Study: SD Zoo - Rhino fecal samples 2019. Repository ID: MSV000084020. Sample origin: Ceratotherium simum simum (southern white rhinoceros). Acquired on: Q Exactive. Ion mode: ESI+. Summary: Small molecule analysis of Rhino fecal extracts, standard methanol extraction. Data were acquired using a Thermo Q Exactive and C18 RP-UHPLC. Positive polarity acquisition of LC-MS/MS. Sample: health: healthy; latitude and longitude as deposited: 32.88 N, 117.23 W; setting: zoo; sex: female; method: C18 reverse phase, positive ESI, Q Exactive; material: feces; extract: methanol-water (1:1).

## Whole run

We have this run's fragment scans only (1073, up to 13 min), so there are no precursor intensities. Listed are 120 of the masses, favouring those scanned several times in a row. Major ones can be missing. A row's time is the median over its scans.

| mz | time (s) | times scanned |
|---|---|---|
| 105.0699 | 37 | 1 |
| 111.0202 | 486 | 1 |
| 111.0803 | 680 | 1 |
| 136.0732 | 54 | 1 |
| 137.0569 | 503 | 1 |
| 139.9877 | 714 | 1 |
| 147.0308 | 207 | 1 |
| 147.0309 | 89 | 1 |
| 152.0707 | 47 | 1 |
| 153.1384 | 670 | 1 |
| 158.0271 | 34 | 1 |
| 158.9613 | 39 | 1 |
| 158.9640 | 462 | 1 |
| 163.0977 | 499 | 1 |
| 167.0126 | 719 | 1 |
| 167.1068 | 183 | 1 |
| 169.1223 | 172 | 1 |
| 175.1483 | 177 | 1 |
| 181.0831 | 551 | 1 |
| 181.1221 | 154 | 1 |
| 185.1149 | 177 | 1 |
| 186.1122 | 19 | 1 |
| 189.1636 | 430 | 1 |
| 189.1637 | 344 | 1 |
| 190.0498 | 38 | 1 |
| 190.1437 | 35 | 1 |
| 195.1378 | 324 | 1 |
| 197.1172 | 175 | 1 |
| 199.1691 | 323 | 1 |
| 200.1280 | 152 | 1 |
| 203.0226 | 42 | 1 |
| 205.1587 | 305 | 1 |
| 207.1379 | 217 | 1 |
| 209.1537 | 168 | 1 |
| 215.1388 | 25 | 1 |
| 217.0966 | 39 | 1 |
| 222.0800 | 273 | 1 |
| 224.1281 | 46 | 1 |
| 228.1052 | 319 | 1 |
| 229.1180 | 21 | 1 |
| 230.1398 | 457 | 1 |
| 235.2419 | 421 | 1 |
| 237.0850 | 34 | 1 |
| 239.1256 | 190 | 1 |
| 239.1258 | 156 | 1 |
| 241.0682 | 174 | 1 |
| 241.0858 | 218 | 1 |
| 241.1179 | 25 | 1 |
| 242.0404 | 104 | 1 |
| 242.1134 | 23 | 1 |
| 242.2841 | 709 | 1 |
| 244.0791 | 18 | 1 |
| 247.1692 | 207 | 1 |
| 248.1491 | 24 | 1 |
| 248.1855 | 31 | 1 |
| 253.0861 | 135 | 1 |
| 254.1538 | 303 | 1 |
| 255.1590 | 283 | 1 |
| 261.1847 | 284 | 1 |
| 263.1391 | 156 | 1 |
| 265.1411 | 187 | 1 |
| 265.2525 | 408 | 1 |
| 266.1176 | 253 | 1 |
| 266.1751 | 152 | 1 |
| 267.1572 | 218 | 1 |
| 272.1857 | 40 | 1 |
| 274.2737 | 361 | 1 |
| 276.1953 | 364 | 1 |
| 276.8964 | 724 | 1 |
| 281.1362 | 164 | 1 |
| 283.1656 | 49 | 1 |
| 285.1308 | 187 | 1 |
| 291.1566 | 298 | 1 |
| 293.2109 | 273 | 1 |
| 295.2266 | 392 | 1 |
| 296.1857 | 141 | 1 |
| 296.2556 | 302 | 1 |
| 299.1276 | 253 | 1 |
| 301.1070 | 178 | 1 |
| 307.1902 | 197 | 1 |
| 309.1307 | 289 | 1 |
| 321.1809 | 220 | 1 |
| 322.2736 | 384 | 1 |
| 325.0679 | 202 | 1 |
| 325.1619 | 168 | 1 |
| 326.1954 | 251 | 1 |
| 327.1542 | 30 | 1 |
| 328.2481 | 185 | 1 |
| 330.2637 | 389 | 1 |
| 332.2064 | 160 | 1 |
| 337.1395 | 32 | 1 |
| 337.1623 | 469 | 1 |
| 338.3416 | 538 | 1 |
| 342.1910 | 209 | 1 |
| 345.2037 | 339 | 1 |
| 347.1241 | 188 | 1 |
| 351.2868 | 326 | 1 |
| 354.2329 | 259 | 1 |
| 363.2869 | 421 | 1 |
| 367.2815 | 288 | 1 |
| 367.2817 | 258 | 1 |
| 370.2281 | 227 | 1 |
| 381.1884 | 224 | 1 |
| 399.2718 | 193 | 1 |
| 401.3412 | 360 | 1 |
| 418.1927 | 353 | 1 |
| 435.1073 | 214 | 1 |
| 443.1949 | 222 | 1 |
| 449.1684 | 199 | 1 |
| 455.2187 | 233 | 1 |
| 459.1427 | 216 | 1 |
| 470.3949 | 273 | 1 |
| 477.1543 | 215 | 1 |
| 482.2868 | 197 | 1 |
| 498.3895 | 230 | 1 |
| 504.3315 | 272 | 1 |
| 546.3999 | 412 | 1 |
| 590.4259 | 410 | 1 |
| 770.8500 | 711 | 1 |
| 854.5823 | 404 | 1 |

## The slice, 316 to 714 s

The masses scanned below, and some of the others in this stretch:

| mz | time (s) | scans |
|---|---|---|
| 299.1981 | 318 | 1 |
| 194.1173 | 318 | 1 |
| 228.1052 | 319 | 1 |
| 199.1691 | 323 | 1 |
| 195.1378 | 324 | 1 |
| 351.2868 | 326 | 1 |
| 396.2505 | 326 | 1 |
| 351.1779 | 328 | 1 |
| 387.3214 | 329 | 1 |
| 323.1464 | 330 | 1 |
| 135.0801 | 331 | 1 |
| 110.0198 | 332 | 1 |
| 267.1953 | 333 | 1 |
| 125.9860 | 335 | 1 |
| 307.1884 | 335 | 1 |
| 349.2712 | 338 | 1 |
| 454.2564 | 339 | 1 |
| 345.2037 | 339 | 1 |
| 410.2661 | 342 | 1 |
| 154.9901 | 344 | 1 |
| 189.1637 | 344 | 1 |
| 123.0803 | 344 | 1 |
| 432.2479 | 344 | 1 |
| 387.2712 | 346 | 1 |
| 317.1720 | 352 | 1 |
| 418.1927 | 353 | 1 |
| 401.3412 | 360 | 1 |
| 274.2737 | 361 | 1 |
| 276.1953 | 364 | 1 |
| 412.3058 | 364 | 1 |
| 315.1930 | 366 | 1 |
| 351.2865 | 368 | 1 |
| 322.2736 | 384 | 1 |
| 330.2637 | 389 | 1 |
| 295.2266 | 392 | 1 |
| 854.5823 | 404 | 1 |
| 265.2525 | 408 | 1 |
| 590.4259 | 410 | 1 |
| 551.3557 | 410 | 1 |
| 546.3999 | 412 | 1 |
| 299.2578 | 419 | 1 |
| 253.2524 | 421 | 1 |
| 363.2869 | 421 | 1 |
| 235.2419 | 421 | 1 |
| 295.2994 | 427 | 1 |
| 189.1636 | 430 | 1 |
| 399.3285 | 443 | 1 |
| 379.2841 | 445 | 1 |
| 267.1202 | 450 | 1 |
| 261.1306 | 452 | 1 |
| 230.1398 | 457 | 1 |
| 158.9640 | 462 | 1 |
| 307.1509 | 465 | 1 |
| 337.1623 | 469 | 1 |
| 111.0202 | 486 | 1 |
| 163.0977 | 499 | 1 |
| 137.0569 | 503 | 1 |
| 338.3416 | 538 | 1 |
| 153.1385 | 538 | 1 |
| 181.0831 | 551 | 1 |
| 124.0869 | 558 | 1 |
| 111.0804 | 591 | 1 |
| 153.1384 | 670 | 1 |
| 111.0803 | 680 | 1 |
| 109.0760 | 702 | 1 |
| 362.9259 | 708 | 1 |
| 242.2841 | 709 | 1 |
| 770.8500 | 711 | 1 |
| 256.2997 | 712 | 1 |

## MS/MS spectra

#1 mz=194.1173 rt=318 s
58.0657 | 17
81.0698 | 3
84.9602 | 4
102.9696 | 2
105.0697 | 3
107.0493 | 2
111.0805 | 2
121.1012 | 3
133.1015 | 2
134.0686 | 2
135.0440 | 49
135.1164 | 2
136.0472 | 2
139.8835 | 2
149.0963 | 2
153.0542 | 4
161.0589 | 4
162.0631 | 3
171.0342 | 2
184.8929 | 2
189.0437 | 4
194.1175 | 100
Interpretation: Tentatively (4-carboxyphenyl)methyl-trimethylazanium, C[N+](C)(C)Cc1ccc(C(=O)O)cc1 (C11H16NO2, [M]+).
Peak assignments: 58.0657 = C3H8N+ (C8H8O2 lost); 81.0698 = C6H9+ (C5H7NO2 lost); 105.0697 = C8H9+ (C3H7NO2 lost); 107.0493 = C7H7O+ (C4H9NO lost); 111.0805 = C7H11O+ (C4H5NO lost); 121.1012 = C9H13+ (C2H3NO2 lost); 133.1015 = C10H13+ (CH3NO2 lost); 135.0440 = C8H7O2+ (C3H9N lost); 149.0963 = C10H13O+ (CH3NO lost); 194.1175 = C11H16NO2+ (precursor)
Chance of each structure for C11H16NO2 [M]+: 0.53 (4-carboxyphenyl)methyl-trimethylazanium, C[N+](C)(C)Cc1ccc(C(=O)O)cc1; 0.06 (3-carboxyphenyl)methyl-trimethylazanium, C[N+](C)(C)Cc1cccc(C(=O)O)c1; 0.41 none of these

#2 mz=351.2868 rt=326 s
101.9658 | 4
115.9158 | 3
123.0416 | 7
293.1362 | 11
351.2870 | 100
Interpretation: Best ion formula, uncertain: C20H40NaO3+.

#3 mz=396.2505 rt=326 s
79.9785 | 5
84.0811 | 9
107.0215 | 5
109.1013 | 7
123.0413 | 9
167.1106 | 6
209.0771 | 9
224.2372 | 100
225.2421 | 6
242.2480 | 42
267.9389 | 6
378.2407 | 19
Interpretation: Likely formula C18H38NO6P ([M+H]+, ion C18H39NO6P+).
Peak assignments: 84.0811 = C5H10N+; 109.1013 = C8H13+; 224.2372 = C15H30N+ (C3H9O6P lost); 242.2480 = C15H32NO+ (C3H7O5P lost); 378.2407 = C18H37NO5P+ (H2O lost)

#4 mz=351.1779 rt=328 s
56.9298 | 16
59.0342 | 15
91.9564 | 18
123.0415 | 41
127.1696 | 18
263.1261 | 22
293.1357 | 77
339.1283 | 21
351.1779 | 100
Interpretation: Best ion formula, uncertain: C17H28NaO6+.
Peak assignments: 123.0415 = C5H8NaO2+; 263.1261 = C13H20NaO4+ (C4H8O2 lost); 293.1357 = C14H22NaO5+ (C3H6O lost); 351.1779 = C17H28NaO6+ (precursor)

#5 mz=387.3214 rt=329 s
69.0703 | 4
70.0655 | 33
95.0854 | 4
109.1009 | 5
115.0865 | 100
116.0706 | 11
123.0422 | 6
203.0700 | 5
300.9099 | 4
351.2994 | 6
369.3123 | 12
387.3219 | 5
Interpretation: Tentatively 3-hydroxyhexadecanoyl ornithine, CCCCCCCCCCCCCC(O)CC(=O)NC(CCCN)C(=O)O or a related isomer (C21H42N2O4, [M+H]+). Class: Carboxylic acids and derivatives.
Peak assignments: 70.0655 = C4H8N+; 95.0854 = C7H11+; 109.1009 = C8H13+; 115.0865 = C5H11N2O+; 116.0706 = C5H10NO2+; 369.3123 = C21H41N2O3+ (H2O lost); 387.3219 = C21H43N2O4+ (precursor)

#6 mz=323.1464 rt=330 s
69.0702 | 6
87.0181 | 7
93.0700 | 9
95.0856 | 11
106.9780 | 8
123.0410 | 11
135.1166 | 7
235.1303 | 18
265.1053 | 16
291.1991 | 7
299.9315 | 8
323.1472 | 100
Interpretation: Best ion formula, uncertain: C15H24NaO6+.
Peak assignments: 69.0702 = C5H9+; 93.0700 = C7H9+; 95.0856 = C7H11+; 123.0410 = C5H8NaO2+; 135.1166 = C10H15+ (C5H9NaO6 lost); 235.1303 = C12H20NaO3+ (C3H4O3 lost); 265.1053 = C12H18NaO5+ (C3H6O lost); 323.1472 = C15H24NaO6+ (precursor)

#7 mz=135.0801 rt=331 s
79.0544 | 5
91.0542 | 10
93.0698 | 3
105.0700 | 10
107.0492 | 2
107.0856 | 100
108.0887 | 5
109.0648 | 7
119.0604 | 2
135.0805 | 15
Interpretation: Likely formula C9H10O ([M+H]+, ion C9H11O+). Class: Benzene and substituted derivatives.
Peak assignments: 79.0544 = C6H7+ (C3H4O lost); 91.0542 = C7H7+ (C2H4O lost); 105.0700 = C8H9+ (CH2O lost); 107.0856 = C8H11+ (CO lost); 109.0648 = C7H9O+ (C2H2 lost); 135.0805 = C9H11O+ (precursor)
Chance of each structure for C9H10O [M+H]+: 0.15 3,4-Dimethylbenzaldehyde, Cc1ccc(C=O)cc1C; 0.07 2,4-Dimethylbenzaldehyde, Cc1ccc(C=O)c(C)c1; 0.04 3,5-Dimethylbenzaldehyde, Cc1cc(C)cc(C=O)c1; 0.74 none of these

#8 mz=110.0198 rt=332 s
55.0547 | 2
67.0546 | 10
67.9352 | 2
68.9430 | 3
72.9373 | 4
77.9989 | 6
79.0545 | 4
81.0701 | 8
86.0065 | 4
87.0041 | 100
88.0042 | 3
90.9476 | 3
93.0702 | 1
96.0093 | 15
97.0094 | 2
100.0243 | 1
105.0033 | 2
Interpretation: Formula: undetermined. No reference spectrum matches.

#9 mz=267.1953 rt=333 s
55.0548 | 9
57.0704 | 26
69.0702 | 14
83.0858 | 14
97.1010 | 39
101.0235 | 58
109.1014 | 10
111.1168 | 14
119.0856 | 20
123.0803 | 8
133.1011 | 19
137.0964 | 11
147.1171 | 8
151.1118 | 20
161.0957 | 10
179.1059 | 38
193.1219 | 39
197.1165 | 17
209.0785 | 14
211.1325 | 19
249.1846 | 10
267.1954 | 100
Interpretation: Composition C16H27O3+; not identified further.
Peak assignments: 55.0548 = C4H7+; 57.0704 = C4H9+; 69.0702 = C5H9+ (C11H18O3 lost); 83.0858 = C6H11+ (C10H16O3 lost); 97.1010 = C7H13+ (C9H14O3 lost); 101.0235 = C4H5O3+ (C12H22 lost); 109.1014 = C8H13+ (C8H14O3 lost); 111.1168 = C8H15+ (C8H12O3 lost); 119.0856 = C9H11+ (C7H16O3 lost); 123.0803 = C8H11O+ (C8H16O2 lost); 133.1011 = C10H13+ (C6H14O3 lost); 137.0964 = C9H13O+ (C7H14O2 lost); 147.1171 = C11H15+ (C5H12O3 lost); 151.1118 = C10H15O+ (C6H12O2 lost); 179.1059 = C11H15O2+ (C5H12O lost); 193.1219 = C12H17O2+ (C4H10O lost); 197.1165 = C11H17O3+ (C5H10 lost); 211.1325 = C12H19O3+ (C4H8 lost); 249.1846 = C16H25O2+ (H2O lost); 267.1954 = C16H27O3+ (precursor)

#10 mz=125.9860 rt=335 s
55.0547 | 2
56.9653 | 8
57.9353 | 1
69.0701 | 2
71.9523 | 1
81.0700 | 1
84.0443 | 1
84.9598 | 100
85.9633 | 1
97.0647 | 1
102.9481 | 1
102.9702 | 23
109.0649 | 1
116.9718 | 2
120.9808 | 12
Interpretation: Likely calcium adduct ion: CaC3H4NO2+.

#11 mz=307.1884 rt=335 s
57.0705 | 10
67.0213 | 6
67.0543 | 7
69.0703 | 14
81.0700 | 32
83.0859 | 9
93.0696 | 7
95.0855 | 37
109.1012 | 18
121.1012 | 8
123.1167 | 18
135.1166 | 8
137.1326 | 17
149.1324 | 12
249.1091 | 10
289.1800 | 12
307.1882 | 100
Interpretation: Best ion formula, uncertain: C16H28NaO4+. A better scan would help confirm this.
Peak assignments: 57.0705 = C4H9+; 67.0543 = C5H7+; 69.0703 = C5H9+; 81.0700 = C6H9+; 83.0859 = C6H11+; 93.0696 = C7H9+; 95.0855 = C7H11+; 109.1012 = C8H13+ (C8H15NaO4 lost); 121.1012 = C9H13+ (C7H15NaO4 lost); 123.1167 = C9H15+ (C7H13NaO4 lost); 135.1166 = C10H15+ (C6H13NaO4 lost); 137.1326 = C10H17+ (C6H11NaO4 lost); 149.1324 = C11H17+ (C5H11NaO4 lost); 249.1091 = C12H18NaO4+ (C4H10 lost); 307.1882 = C16H28NaO4+ (precursor)

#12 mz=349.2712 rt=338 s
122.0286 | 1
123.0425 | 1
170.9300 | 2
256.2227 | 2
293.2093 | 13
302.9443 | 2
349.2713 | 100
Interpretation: Best ion formula, uncertain: C20H38NaO3+. Another ion of the same compound would help confirm this.
Peak assignments: 123.0425 = C5H8NaO2+; 293.2093 = C16H30NaO3+ (C4H8 lost); 349.2713 = C20H38NaO3+ (precursor)

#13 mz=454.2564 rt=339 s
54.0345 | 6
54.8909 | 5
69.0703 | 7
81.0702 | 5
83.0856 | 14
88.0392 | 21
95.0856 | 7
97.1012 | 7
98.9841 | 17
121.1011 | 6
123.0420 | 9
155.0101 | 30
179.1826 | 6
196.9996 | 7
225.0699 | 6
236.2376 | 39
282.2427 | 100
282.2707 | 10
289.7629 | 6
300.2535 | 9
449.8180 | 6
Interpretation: A weak lead: LPS O-14:1, C20H40NO8P, [M+H]+.
Peak assignments: 54.0345 = C3H4N+; 69.0703 = C5H9+; 81.0702 = C6H9+; 83.0856 = C6H11+; 88.0392 = C3H6NO2+; 95.0856 = C7H11+; 97.1012 = C7H13+; 98.9841 = H4O4P+; 121.1011 = C9H13+; 155.0101 = C3H8O5P+; 196.9996 = C8H6O4P+; 236.2376 = C16H30N+; 282.2427 = C17H32NO2+ (C3H9O6P lost); 300.2535 = C17H34NO3+ (C3H7O5P lost)

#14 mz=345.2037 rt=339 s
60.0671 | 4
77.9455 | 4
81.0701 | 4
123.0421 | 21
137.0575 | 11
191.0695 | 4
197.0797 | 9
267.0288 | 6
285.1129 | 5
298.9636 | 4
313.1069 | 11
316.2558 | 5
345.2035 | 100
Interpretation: Best ion formula, uncertain: C19H30NaO4+. A better scan would help confirm this.

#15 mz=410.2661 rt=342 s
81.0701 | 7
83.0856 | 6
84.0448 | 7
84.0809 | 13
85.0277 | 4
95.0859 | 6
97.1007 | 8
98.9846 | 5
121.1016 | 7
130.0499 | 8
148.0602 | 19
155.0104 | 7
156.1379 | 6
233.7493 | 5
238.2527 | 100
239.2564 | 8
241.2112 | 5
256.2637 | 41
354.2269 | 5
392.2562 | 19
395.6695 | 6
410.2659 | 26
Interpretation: Probably LPE O-14:1, C19H40NO6P, as [M+H]+.
Peak assignments: 81.0701 = C6H9+; 83.0856 = C6H11+; 84.0448 = C4H6NO+; 84.0809 = C5H10N+; 85.0277 = C4H5O2+; 95.0859 = C7H11+; 97.1007 = C7H13+; 98.9846 = H4O4P+; 121.1016 = C9H13+; 130.0499 = C5H8NO3+; 155.0104 = C3H8O5P+; 156.1379 = C9H18NO+; 238.2527 = C16H32N+ (C3H9O6P lost); 256.2637 = C16H34NO+ (C3H7O5P lost); 392.2562 = C19H39NO5P+ (H2O lost); 410.2659 = C19H41NO6P+ (precursor)

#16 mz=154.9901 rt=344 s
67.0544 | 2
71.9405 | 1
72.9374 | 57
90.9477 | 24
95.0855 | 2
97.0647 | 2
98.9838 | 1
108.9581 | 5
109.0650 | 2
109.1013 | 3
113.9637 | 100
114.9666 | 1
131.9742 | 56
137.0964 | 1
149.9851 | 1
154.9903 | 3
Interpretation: Reads as inorganic or metal-containing ion.

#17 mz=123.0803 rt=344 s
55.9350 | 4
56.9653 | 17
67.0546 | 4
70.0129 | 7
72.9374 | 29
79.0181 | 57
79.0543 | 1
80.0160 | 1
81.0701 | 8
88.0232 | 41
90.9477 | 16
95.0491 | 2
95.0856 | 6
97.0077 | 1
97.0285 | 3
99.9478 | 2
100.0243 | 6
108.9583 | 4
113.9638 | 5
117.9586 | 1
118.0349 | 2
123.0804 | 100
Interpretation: Likely formula C8H10O ([M+H]+, ion C8H11O+).

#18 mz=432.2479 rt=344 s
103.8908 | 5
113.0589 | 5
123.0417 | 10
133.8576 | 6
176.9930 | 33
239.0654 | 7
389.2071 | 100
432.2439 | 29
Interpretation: Appears at about the same time as scan 15, and the two masses fit one molecule, C19H40NO6P, as [M+H]+ there and [M+Na]+ here. Probably LPE O-14:1, C19H40NO6P, as [M+Na]+.
Peak assignments: 113.0589 = C6H9O2+; 123.0417 = C5H8NaO2+; 176.9930 = C3H7NaO5P+; 239.0654 = C6H17NaO6P+ (C13H23N lost); 389.2071 = C17H35NaO6P+ (C2H5N lost); 432.2439 = C19H40NNaO6P+ (precursor)

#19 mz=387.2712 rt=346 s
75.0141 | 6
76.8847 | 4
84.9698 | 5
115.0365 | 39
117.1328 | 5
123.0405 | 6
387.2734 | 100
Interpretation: Formula: undetermined. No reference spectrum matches.

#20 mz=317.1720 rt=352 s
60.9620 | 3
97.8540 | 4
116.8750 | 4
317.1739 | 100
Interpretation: Best ion formula, uncertain: C17H26NaO4+.

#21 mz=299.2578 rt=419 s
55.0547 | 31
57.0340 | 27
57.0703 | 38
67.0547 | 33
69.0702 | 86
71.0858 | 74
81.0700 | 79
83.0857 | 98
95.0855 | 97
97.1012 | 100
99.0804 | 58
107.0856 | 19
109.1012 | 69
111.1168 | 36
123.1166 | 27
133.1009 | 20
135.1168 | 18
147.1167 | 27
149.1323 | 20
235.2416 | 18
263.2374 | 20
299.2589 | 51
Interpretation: Composition C18H35O3+; not identified further.
Peak assignments: 55.0547 = C4H7+; 57.0340 = C3H5O+; 57.0703 = C4H9+; 67.0547 = C5H7+; 69.0702 = C5H9+; 71.0858 = C5H11+; 81.0700 = C6H9+; 83.0857 = C6H11+; 95.0855 = C7H11+; 97.1012 = C7H13+; 99.0804 = C6H11O+; 107.0856 = C8H11+; 109.1012 = C8H13+ (C10H22O3 lost); 111.1168 = C8H15+ (C10H20O3 lost); 123.1166 = C9H15+ (C9H20O3 lost); 133.1009 = C10H13+; 135.1168 = C10H15+; 147.1167 = C11H15+; 149.1323 = C11H17+; 235.2416 = C17H31+ (CH2O2 + H2O lost); 263.2374 = C18H31O+ (2 H2O lost); 299.2589 = C18H35O3+ (precursor)

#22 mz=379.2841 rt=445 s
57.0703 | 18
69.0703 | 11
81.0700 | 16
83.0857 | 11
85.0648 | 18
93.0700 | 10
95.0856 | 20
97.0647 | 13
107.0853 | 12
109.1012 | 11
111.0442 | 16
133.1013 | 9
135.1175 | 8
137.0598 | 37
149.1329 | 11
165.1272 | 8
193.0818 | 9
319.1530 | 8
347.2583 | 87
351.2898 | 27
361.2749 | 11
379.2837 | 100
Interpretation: Composition C23H39O4+; not identified further.
Peak assignments: 57.0703 = C4H9+; 69.0703 = C5H9+; 81.0700 = C6H9+; 83.0857 = C6H11+; 85.0648 = C5H9O+; 93.0700 = C7H9+; 95.0856 = C7H11+; 97.0647 = C6H9O+; 107.0853 = C8H11+; 109.1012 = C8H13+; 111.0442 = C6H7O2+; 133.1013 = C10H13+; 135.1175 = C10H15+; 137.0598 = C8H9O2+; 149.1329 = C11H17+; 165.1272 = C11H17O+; 347.2583 = C22H35O3+ (CH4O lost); 351.2898 = C22H39O3+ (CO lost); 361.2749 = C23H37O3+ (H2O lost); 379.2837 = C23H39O4+ (precursor)

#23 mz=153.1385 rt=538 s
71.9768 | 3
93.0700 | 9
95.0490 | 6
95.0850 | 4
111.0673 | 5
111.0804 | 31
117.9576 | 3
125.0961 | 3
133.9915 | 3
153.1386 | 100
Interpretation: Best ion formula, uncertain: C9H17N2+. This spectrum alone may not be enough to confirm it.

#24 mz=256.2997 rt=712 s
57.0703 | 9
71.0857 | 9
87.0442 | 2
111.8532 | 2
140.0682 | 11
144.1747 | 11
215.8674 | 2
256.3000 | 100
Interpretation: Composition C17H38N+; not identified further. Class: Organonitrogen compounds.
Peak assignments: 57.0703 = C4H9+ (C13H29N lost); 71.0857 = C5H11+ (C12H27N lost); 144.1747 = C9H22N+ (C8H16 lost); 256.3000 = C17H38N+ (precursor)

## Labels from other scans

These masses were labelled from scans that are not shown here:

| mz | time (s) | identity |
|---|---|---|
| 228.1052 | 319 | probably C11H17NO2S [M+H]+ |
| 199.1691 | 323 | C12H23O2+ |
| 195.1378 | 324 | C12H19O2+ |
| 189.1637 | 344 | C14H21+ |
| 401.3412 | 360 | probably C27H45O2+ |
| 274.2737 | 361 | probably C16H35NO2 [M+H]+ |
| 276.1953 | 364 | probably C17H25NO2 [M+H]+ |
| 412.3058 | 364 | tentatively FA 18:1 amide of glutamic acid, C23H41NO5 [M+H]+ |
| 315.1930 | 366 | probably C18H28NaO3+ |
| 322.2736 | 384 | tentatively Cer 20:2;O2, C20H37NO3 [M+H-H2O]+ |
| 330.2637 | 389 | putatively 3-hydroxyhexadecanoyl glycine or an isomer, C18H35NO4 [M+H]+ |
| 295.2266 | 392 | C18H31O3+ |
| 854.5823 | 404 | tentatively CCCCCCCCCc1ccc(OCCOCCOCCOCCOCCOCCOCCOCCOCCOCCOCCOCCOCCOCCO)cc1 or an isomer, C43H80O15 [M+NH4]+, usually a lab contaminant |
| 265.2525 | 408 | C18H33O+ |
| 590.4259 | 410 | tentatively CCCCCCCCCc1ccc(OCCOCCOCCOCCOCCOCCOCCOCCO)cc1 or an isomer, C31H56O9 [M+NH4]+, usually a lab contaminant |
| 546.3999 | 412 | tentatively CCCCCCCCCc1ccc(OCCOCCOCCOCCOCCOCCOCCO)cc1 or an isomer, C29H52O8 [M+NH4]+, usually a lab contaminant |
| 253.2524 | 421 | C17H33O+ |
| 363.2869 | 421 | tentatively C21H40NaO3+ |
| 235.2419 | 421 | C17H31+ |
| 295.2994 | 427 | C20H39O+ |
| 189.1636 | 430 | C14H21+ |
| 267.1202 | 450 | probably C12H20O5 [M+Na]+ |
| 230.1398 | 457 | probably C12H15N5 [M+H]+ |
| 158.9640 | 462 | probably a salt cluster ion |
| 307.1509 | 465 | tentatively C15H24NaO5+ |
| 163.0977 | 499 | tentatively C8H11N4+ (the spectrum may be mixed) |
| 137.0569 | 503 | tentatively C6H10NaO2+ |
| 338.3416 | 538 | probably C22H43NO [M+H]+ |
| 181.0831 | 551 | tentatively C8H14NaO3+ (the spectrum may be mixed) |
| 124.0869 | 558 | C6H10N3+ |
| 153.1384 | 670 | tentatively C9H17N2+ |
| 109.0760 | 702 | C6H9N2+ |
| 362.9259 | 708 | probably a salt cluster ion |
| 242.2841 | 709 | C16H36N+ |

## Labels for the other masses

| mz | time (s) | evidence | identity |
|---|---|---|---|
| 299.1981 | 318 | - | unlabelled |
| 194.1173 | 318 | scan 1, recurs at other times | tentatively (4-carboxyphenyl)methyl-trimethylazanium, C11H16NO2 [M]+, usually a lab contaminant (perhaps background, or a peak's tail) |
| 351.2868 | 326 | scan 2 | tentatively C20H40NaO3+ |
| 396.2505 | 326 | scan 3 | probably C18H38NO6P [M+H]+ |
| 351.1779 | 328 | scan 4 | tentatively C17H28NaO6+ |
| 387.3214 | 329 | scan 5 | tentatively 3-hydroxyhexadecanoyl ornithine or an isomer, C21H42N2O4 [M+H]+ |
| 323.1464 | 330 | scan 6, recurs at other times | tentatively C15H24NaO6+ (perhaps background, or a peak's tail) |
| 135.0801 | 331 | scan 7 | probably C9H10O [M+H]+ |
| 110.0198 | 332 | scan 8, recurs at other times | unlabelled (perhaps background, or a peak's tail) |
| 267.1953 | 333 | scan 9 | C16H27O3+ |
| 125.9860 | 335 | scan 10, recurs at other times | probably a calcium adduct ion (perhaps background, or a peak's tail) |
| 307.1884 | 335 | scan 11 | tentatively C16H28NaO4+ |
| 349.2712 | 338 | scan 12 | tentatively C20H38NaO3+ |
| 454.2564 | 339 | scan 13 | tentatively LPS O-14:1, C20H40NO8P [M+H]+ |
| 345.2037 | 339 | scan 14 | tentatively C19H30NaO4+ |
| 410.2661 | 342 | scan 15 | likely LPE O-14:1, C19H40NO6P [M+H]+ |
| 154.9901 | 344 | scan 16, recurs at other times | probably an inorganic or metal-containing ion (perhaps background, or a peak's tail) |
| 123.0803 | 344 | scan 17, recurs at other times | probably C8H10O [M+H]+ (perhaps background, or a peak's tail) |
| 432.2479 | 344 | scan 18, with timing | probably [M+Na]+ of the molecule that gives 410.2661 (likely LPE O-14:1) |
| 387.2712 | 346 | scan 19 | unlabelled |
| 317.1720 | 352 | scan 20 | tentatively C17H26NaO4+ |
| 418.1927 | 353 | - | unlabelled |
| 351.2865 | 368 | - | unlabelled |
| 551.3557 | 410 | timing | probably [M+Na]+ of the molecule that gives 546.3999 (tentatively CCCCCCCCCc1ccc(OCCOCCOCCOCCOCCOCCOCCO)cc1 or an isomer), usually a lab contaminant |
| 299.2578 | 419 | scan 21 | C18H35O3+ |
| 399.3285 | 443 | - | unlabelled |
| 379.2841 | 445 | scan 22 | C23H39O4+ |
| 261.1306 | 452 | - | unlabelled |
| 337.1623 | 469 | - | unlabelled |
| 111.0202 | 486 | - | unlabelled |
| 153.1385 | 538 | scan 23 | tentatively C9H17N2+ |
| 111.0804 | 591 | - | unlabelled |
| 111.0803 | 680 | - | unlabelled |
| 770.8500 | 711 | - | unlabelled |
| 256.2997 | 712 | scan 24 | C17H38N+ |

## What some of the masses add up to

- At 342 s, 2 masses probably come from one molecule, likely LPE O-14:1 (C19H40NO6P): 410.2661 [M+H]+ and 432.2479 [M+Na]+.
- At 412 s, 2 masses probably come from one molecule, tentatively CCCCCCCCCc1ccc(OCCOCCOCCOCCOCCOCCOCCO)cc1 or an isomer (C29H52O8), usually a lab contaminant: 546.3999 [M+NH4]+ and 551.3557 [M+Na]+.